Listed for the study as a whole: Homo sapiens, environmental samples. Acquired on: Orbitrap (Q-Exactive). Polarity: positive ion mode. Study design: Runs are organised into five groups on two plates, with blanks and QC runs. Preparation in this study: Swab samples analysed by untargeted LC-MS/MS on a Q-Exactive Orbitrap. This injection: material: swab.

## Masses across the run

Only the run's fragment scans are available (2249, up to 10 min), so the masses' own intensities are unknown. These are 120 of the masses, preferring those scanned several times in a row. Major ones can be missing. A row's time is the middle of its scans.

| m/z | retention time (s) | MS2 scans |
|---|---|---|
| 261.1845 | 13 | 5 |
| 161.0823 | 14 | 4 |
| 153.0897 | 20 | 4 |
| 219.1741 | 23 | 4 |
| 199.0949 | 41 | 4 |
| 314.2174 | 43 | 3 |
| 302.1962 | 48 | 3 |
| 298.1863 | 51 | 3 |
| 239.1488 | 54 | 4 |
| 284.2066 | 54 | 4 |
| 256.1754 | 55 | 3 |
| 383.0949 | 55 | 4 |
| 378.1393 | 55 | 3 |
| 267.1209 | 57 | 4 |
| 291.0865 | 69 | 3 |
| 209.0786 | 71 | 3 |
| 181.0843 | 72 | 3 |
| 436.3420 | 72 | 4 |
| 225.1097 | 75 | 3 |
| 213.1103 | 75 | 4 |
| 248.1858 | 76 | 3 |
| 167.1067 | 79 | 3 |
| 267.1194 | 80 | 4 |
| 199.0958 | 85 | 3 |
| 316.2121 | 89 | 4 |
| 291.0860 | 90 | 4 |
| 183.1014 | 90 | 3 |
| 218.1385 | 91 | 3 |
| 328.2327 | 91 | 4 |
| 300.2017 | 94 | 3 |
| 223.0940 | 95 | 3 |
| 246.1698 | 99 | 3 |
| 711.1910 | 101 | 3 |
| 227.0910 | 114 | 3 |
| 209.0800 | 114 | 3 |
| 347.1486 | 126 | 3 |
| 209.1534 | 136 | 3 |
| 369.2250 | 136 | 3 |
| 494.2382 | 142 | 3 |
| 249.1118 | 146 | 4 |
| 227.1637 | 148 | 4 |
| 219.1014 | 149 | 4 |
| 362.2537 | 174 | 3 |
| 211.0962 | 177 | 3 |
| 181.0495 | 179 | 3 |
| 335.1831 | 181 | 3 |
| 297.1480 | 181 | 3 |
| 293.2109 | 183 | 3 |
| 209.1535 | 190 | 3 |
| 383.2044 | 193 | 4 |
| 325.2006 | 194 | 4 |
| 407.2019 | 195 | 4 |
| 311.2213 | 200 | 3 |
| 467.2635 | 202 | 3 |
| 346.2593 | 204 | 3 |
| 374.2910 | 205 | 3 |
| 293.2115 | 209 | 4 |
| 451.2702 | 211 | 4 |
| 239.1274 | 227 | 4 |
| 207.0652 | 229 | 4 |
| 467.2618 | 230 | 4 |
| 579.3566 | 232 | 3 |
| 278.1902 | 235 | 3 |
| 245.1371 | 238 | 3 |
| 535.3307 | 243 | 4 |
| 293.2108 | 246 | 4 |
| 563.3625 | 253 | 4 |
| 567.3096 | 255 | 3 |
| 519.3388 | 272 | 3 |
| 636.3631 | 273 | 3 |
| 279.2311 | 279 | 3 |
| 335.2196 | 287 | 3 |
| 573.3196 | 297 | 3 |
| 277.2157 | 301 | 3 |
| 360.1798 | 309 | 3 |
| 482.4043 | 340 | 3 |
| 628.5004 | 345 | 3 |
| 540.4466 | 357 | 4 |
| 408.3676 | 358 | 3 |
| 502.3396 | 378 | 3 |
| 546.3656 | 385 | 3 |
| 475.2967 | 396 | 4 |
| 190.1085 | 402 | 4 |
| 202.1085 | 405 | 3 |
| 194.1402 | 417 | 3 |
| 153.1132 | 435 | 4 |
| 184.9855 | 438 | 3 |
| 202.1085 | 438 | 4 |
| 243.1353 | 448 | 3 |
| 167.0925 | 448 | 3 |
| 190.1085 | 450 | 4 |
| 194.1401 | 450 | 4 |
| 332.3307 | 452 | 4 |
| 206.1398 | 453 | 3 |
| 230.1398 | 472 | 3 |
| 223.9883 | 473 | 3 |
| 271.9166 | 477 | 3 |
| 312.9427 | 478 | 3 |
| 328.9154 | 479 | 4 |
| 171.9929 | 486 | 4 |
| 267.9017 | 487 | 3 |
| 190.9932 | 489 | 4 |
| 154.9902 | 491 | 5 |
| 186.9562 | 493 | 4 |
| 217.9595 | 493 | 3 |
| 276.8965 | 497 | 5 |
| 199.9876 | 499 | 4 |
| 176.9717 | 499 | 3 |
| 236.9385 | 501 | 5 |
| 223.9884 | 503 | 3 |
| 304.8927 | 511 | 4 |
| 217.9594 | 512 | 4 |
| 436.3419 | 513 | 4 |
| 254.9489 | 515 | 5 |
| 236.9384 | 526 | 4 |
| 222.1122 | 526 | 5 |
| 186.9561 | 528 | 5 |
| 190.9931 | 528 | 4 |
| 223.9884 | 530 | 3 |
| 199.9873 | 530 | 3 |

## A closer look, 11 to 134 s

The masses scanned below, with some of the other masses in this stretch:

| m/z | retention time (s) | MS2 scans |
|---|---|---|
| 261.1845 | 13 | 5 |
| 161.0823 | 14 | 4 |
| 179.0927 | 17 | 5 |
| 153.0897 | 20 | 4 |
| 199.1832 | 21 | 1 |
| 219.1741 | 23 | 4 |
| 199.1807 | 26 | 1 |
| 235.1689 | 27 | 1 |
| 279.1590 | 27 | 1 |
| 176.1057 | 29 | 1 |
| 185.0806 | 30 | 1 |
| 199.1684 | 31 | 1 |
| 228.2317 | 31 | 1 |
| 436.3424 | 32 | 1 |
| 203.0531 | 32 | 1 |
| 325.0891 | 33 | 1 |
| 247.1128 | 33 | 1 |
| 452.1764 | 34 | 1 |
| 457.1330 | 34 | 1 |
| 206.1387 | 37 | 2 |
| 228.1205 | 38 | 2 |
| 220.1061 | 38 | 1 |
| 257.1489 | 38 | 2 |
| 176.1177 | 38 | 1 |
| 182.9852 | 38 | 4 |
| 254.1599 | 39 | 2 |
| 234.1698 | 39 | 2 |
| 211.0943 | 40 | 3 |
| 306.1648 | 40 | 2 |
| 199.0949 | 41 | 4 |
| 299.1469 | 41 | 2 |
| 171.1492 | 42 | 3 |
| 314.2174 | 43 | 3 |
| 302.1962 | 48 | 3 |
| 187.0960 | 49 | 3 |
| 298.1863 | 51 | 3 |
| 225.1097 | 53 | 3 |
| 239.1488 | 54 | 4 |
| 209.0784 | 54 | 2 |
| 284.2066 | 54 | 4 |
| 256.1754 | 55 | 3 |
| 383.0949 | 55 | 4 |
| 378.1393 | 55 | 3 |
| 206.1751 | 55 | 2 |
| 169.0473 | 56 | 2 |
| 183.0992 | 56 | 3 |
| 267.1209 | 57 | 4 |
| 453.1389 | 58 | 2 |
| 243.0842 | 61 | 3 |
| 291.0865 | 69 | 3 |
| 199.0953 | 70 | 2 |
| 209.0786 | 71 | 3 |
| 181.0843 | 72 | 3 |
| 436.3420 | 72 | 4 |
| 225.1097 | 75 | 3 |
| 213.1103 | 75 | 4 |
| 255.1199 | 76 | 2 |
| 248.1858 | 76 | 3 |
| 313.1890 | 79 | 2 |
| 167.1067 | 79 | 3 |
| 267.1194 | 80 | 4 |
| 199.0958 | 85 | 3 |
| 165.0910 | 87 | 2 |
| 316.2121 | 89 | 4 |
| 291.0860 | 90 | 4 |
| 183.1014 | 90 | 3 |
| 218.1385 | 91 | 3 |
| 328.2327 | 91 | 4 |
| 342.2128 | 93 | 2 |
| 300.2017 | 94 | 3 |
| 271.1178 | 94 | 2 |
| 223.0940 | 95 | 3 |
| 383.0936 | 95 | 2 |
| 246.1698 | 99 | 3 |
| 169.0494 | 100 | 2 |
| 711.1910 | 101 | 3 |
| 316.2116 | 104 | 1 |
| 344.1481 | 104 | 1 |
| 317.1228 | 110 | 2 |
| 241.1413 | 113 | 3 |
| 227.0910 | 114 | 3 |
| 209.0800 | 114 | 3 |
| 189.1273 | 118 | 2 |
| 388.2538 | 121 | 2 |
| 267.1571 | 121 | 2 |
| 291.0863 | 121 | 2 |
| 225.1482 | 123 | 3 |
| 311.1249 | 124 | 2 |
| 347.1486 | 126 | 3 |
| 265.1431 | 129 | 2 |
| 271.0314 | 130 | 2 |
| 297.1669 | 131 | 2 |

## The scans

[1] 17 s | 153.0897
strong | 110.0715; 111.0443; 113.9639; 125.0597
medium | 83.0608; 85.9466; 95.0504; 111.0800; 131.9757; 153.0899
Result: Neutral losses: C2H4 to 125.0597, C2H2O to 111.0800. Small ions: 125.0597 C7H9O2+, 111.0443 C6H7O2+, 110.0715 C5H8N3+, 83.0608 C4H7N2+. Often a marker: 110.0715 (histidine immonium); isomers are possible.

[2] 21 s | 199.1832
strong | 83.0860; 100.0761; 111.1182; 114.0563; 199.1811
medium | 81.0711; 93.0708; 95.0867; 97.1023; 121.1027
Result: Not annotated.

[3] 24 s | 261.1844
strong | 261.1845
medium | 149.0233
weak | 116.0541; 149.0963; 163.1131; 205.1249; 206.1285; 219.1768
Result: Best ion formula, uncertain: C17H25O2+. A better scan would help confirm this.

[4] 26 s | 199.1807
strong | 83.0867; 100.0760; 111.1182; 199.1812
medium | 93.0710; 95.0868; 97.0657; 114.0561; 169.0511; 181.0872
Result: Best ion formula, uncertain: C11H23N2O+. Another ion of the same compound would help confirm this.

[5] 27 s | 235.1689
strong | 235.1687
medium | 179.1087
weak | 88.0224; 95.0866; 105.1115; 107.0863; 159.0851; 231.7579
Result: Best ion formula, uncertain: C15H23O2+.

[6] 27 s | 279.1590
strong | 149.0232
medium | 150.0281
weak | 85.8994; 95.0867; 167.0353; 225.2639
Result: Likely formula C16H22O4 ([M+H]+, ion C16H23O4+). A better scan would help confirm this. Estimated probability 0.73.
Candidates for C16H22O4 [M+H]+, with the chance of each:
Diisobutyl phthalate, CC(C)COC(=O)c1ccccc1C(=O)OCC(C)C: 27%
Dibutyl phthalate, CCCCOC(=O)c1ccccc1C(=O)OCCCC: 5%
Octyl hydrogen phthalate, CCCCCCCCOC(=O)c1ccccc1C(=O)O: 4%
MEHP, CCCCC(CC)COC(=O)c1ccccc1C(=O)O: 3%
not listed: 61%
Assigned peaks:
m/z 149.0232 C8H5O3+

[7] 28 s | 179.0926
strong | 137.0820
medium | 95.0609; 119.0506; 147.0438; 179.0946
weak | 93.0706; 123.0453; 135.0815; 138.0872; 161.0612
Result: Best ion formula, uncertain: C8H11N4O+. A better scan would help confirm this. Estimated probability 0.78.
Assigned peaks:
m/z 95.0609 C5H7N2+ loss of C3H4N2O
m/z 137.0820 C6H9N4+ loss of C2H2O
m/z 179.0946 C8H11N4O+ precursor

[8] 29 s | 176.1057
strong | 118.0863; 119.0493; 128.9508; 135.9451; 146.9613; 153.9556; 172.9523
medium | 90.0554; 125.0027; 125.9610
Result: Not annotated.

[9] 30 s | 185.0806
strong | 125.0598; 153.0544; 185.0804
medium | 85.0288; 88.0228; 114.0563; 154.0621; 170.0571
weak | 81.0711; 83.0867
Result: Likely formula C9H12O4 ([M+H]+, ion C9H13O4+). Estimated probability 0.93. Class: Phenols. A better scan would help confirm this.
Assigned peaks:
m/z 85.0288 C4H5O2+
m/z 125.0598 C7H9O2+ loss of C2H4O2
m/z 153.0544 C8H9O3+ loss of CH4O
m/z 154.0621 C8H10O3+•
m/z 170.0571 C8H10O4+•
m/z 185.0804 C9H13O4+ precursor

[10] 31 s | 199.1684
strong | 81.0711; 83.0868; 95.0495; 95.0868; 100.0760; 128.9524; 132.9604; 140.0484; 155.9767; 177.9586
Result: Best ion formula, uncertain: C12H23O2+. A better scan would help confirm this. Much of the strong signal is not assigned to this ion.

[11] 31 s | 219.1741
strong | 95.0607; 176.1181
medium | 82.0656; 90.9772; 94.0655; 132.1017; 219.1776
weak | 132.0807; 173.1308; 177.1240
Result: Best ion formula, uncertain: C15H23O+. A better scan would help confirm this. Much of the strong signal is not assigned to this ion.

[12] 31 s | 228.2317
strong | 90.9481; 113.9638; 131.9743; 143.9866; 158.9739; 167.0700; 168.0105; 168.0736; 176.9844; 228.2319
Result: Best ion formula, uncertain: C14H30NO+. A better scan would help confirm this. Much of the strong signal is not assigned to this ion.

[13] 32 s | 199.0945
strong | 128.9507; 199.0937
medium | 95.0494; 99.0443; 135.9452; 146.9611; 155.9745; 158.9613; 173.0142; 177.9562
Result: Unassigned.

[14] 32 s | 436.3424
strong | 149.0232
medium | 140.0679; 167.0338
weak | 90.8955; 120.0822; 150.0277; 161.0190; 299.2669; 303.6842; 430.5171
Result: Best ion formula, uncertain: C26H46NO4+. Estimated probability 0.72. Class: Benzene and substituted derivatives.
Assigned peaks:
m/z 149.0232 C8H5O3+
m/z 167.0338 C8H7O4+

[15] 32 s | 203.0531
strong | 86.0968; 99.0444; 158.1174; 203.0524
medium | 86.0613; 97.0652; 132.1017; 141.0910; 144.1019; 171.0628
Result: No confident match or formula.

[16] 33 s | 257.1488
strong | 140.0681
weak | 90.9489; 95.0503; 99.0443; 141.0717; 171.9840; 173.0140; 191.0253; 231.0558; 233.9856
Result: Best ion formula, uncertain: C12H21N2O4+. A better scan would help confirm this. Much of the strong signal is not assigned to this ion.

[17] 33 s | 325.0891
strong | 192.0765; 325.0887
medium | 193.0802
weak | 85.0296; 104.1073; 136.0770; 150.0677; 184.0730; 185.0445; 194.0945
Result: Best ion formula, uncertain: C13H18NaO8+. A better scan would help confirm this. Estimated probability 0.84.
Assigned peaks:
m/z 185.0445 C8H9O5+
m/z 325.0887 C13H18NaO8+ precursor

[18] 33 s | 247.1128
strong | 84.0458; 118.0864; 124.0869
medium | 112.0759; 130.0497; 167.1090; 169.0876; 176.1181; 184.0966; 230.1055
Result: Small ions: 130.0497 C5H8NO3+, 118.0864 C5H12NO2+, 112.0759 C6H10NO+.

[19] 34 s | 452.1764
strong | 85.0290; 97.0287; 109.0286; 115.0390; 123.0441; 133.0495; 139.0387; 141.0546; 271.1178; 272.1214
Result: Best ion formula, uncertain: C18H30NO12+. Estimated probability 0.87.
Assigned peaks:
m/z 85.0290 C4H5O2+
m/z 97.0287 C5H5O2+
m/z 109.0286 C6H5O2+
m/z 115.0390 C5H7O3+
m/z 123.0441 C7H7O2+
m/z 133.0495 C5H9O4+
m/z 139.0387 C7H7O3+
m/z 141.0546 C7H9O3+
m/z 271.1178 C13H19O6+

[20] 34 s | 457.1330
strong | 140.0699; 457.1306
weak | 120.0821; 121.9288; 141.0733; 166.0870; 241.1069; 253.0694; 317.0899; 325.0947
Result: Best ion formula, uncertain: C18H26NaO12+. Another ion of the same compound would help confirm this.

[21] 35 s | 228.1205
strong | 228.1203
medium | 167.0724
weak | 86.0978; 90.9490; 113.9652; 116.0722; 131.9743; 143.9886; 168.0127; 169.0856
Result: Best ion formula, uncertain: C9H19NNaO4+. Another ion of the same compound would help confirm this.

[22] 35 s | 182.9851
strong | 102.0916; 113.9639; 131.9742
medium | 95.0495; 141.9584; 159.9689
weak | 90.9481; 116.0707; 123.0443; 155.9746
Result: Probably not a sample metabolite as such: iron adduct ion, FeC5H7N2O2+. Estimated probability 0.70.

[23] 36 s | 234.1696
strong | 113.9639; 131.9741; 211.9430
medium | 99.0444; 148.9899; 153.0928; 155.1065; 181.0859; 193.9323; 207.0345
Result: Best ion formula, uncertain: C11H24NO4+. A better scan would help confirm this. Much of the strong signal is not assigned to this ion.

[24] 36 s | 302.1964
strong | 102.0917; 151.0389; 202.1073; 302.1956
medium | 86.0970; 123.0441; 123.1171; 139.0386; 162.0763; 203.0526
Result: Best ion formula, uncertain: C15H28NO5+. Estimated probability 0.56.
Candidates for C15H27NO5 [M+H]+, with the chance of each:
CC1(C)CC(O)CC(C)(C)N1CCOC(=O)CCC(=O)O: 22%
CC1(C)CC(O)CC(C)(C)N1CCOC(=O)CCOC=O: 8%
not listed: 70%
Assigned peaks:
m/z 86.0970 C5H12N+
m/z 102.0917 C5H12NO+
m/z 123.0441 C7H7O2+
m/z 123.1171 C9H15+
m/z 139.0386 C7H7O3+
m/z 151.0389 C8H7O3+
m/z 162.0763 C6H12NO4+
m/z 202.1073 C9H16NO4+
m/z 302.1956 C15H28NO5+ precursor

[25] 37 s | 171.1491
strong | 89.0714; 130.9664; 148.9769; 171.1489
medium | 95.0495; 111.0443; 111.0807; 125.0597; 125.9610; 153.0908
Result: Best ion formula, uncertain: C9H19N2O+. Much of the strong signal is not assigned to this ion.

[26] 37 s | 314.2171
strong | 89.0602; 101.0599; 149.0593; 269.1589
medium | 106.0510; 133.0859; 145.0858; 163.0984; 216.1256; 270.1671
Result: Best ion formula, uncertain: C13H32NO7+. Estimated probability 0.70.
Assigned peaks:
m/z 89.0602 C4H9O2+
m/z 101.0599 C5H9O2+
m/z 133.0859 C6H13O3+
m/z 145.0858 C7H13O3+
m/z 149.0593 C9H9O2+
m/z 163.0984 C10H13NO+•
m/z 269.1589 C11H25O7+ loss of C2H7N

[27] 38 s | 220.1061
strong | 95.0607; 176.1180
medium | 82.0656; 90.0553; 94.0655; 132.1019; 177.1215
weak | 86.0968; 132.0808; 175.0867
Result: Small ions: 95.0607 C5H7N2+, 94.0655 C6H8N+, 90.0553 C3H8NO2+, 86.0968 C5H12N+, 82.0656 C5H8N+.

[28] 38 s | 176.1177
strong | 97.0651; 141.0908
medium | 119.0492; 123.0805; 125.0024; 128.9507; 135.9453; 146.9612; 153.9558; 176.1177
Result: Best ion formula, uncertain: C10H14N3+. A better scan would help confirm this. Much of the strong signal is not assigned to this ion.

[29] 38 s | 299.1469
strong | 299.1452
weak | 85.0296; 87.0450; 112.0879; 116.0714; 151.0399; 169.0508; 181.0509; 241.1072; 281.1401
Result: Small ions: 116.0714 C5H10NO2+.

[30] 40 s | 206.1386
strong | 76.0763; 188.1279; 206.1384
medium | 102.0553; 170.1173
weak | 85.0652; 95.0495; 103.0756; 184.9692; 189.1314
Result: Dexpanthenol, C9H19NO4, [M+H]+, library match (level 2). SMILES CC(C)(CO)C(O)C(=O)NCCCO.
Assigned peaks:
m/z 76.0763 C3H10NO+
m/z 85.0652 C5H9O+
m/z 95.0495 C6H7O+
m/z 102.0553 C4H8NO2+ (piece *C(=O)NCCCO)
m/z 103.0756 C5H11O2+ (piece *C(O)C(C)(C)CO)
m/z 170.1173 C9H16NO2+ loss of 2 H2O
m/z 188.1279 C9H18NO3+ loss of H2O
m/z 206.1384 C9H20NO4+ precursor

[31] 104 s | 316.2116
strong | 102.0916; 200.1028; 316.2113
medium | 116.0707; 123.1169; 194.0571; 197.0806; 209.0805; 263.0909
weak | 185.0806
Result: Likely formula C16H29NO5 ([M+H]+, ion C16H30NO5+). Estimated probability 0.84.
Candidates for C16H29NO5 [M+H]+, with the chance of each:
COC(=O)CCC(=O)OCCN1C(C)(C)CC(O)CC1(C)C: 13%
not listed: 87%
Assigned peaks:
m/z 102.0916 C5H12NO+
m/z 116.0707 C5H10NO2+
m/z 123.1169 C9H15+
m/z 185.0806 C9H13O4+
m/z 316.2113 C16H30NO5+ precursor

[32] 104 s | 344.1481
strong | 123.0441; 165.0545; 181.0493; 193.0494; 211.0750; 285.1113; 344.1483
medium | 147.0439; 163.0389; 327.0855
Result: Probably not a sample metabolite as such: calcium adduct ion, CaC13H26N3O5+. Estimated probability 0.60.

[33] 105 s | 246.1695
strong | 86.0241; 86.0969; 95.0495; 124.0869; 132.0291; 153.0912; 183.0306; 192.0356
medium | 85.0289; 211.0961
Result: Best ion formula, uncertain: C12H24NO4+.

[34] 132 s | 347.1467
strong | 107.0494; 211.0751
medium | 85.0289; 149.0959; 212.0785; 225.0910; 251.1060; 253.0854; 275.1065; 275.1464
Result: [M+H]+ of C19H22O6; a weak lead is Oc1ccc2cc1-c1cc(ccc1O)CC(O)C(O)CC(O)C(O)C2 or something close to it. Estimated probability 0.51.
Candidates for C19H22O6 [M+H]+, with the chance of each:
Oc1ccc2cc1-c1cc(ccc1O)CC(O)C(O)CC(O)C(O)C2: 35%
Oc1ccc2cc1-c1cc(ccc1O)CC(O)C(O)C(O)CC(O)C2: 10%
not listed: 55%
Assigned peaks:
m/z 85.0289 C4H5O2+
m/z 107.0494 C7H7O+
m/z 149.0959 C10H13O+
m/z 211.0751 C14H11O2+
m/z 225.0910 C15H13O2+
m/z 251.1060 C17H15O2+
m/z 253.0854 C16H13O3+
m/z 275.1065 C19H15O2+

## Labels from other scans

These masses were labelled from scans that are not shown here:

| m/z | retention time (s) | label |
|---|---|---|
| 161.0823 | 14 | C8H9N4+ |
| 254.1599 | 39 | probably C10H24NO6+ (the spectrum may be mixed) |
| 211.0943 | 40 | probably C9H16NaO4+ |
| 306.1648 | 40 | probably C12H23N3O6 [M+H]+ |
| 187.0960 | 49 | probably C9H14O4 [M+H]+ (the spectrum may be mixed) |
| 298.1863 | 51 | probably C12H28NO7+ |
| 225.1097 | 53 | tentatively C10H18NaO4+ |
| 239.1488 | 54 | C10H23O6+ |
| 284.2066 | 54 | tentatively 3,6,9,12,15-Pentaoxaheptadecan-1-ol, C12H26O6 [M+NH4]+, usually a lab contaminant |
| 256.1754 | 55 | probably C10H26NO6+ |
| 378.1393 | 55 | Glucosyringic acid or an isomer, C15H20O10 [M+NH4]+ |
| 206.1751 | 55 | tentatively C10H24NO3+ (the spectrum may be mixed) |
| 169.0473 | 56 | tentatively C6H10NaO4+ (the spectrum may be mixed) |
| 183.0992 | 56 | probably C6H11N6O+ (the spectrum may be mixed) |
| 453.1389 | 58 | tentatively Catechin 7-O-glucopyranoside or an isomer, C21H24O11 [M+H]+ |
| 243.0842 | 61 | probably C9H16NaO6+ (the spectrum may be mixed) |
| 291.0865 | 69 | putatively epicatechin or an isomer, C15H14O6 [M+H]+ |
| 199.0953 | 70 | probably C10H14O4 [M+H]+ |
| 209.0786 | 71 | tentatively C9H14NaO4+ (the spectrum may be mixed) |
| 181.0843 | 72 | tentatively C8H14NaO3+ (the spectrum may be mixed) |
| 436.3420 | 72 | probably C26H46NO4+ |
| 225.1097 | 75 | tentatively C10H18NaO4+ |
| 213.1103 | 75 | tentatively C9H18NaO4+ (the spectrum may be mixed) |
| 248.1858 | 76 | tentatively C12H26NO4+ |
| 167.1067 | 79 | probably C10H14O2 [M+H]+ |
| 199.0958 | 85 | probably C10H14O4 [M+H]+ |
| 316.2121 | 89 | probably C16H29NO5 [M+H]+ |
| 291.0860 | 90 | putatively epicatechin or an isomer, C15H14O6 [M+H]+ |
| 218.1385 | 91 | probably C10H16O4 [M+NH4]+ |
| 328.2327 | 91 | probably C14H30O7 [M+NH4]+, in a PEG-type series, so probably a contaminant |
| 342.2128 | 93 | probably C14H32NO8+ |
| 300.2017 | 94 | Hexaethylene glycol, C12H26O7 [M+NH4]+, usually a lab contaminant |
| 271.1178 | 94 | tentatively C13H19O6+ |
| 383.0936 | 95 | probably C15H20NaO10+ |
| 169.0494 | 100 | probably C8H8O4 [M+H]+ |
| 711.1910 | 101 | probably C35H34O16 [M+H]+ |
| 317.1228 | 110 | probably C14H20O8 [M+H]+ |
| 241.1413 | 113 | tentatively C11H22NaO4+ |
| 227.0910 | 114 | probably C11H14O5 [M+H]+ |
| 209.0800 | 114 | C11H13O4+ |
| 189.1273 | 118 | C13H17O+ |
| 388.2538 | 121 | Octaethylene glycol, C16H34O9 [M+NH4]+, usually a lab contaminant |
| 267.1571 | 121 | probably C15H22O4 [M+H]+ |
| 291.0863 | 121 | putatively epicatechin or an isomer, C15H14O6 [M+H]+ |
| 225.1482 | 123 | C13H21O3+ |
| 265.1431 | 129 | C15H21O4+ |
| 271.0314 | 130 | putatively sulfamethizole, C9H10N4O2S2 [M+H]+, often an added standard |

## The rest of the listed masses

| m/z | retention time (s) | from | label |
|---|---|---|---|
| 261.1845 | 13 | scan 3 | tentatively C17H25O2+ |
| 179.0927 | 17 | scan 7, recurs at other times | tentatively C8H11N4O+ (perhaps background, or a peak's tail) |
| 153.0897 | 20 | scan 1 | unknown |
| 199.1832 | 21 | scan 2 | unknown |
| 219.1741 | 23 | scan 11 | tentatively C15H23O+ (the spectrum may be mixed) |
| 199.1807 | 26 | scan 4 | tentatively C11H23N2O+ |
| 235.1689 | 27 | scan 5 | tentatively C15H23O2+ |
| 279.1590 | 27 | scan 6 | probably C16H22O4 [M+H]+ |
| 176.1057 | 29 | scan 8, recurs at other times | unknown (perhaps background, or a peak's tail) |
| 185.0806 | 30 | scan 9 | probably C9H12O4 [M+H]+ |
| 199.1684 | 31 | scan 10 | tentatively C12H23O2+ (the spectrum may be mixed) |
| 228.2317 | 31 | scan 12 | tentatively C14H30NO+ (the spectrum may be mixed) |
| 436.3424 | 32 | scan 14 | tentatively C26H46NO4+ |
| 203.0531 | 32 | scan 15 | unknown |
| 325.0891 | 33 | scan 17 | tentatively C13H18NaO8+ |
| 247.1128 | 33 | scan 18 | unknown |
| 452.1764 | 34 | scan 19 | tentatively C18H30NO12+ |
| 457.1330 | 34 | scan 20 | tentatively C18H26NaO12+ |
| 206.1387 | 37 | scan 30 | putatively Dexpanthenol, C9H19NO4 [M+H]+ |
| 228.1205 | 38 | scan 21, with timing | probably [M+Na]+ of the molecule that gives 206.1387 (putatively Dexpanthenol) |
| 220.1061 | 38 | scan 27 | unknown |
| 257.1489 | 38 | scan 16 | tentatively C12H21N2O4+ (the spectrum may be mixed) |
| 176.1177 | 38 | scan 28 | tentatively C10H14N3+ (the spectrum may be mixed) |
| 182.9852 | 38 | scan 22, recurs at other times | probably an iron adduct ion (perhaps background, or a peak's tail) |
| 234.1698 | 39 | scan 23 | tentatively C11H24NO4+ (the spectrum may be mixed) |
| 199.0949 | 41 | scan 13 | unknown |
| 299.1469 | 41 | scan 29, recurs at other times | unknown (perhaps background, or a peak's tail) |
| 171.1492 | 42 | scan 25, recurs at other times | tentatively C9H19N2O+ (the spectrum may be mixed) (perhaps background, or a peak's tail) |
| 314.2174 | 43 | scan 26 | tentatively C13H32NO7+ |
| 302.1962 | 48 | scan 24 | tentatively C15H28NO5+ |
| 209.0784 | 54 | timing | probably [M+Na]+ of the molecule that gives 187.0960 (C9H14O4) |
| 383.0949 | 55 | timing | probably [M+Na]+ of the molecule that gives 378.1393 (Glucosyringic acid or an isomer) |
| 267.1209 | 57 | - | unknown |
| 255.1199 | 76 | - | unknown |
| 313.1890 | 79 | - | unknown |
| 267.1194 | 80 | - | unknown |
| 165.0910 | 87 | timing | probably [M+H-2H2O]+ of the molecule that gives 218.1385 (C10H16O4) |
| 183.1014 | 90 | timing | probably [M+H-H2O]+ of the molecule that gives 218.1385 (C10H16O4) |
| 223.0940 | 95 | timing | probably [M+Na]+ of the molecule that gives 218.1385 (C10H16O4) |
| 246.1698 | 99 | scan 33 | tentatively C12H24NO4+ |
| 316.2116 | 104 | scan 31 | probably C16H29NO5 [M+H]+ |
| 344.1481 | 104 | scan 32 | probably a calcium adduct ion |
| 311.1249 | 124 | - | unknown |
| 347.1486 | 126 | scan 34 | tentatively Oc1ccc2cc1-c1cc(ccc1O)CC(O)C(O)CC(O)C(O)C2 or an isomer, C19H22O6 [M+H]+ |
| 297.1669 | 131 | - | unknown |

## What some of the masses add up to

- At 37 s, 2 masses probably come from one molecule, putatively Dexpanthenol (C9H19NO4): 206.1387 [M+H]+ and 228.1205 [M+Na]+.
- At 49 s, 2 masses probably come from one molecule, C9H14O4: 187.0960 [M+H]+ and 209.0784 [M+Na]+.
- At 55 s, 2 masses probably come from one molecule, Glucosyringic acid or an isomer (C15H20O10): 378.1393 [M+NH4]+ and 383.0949 [M+Na]+.
- At 91 s, 4 masses probably come from one molecule, C10H16O4: 218.1385 [M+NH4]+, 223.0940 [M+Na]+, 183.1014 [M+H-H2O]+ and 165.0910 [M+H-2H2O]+.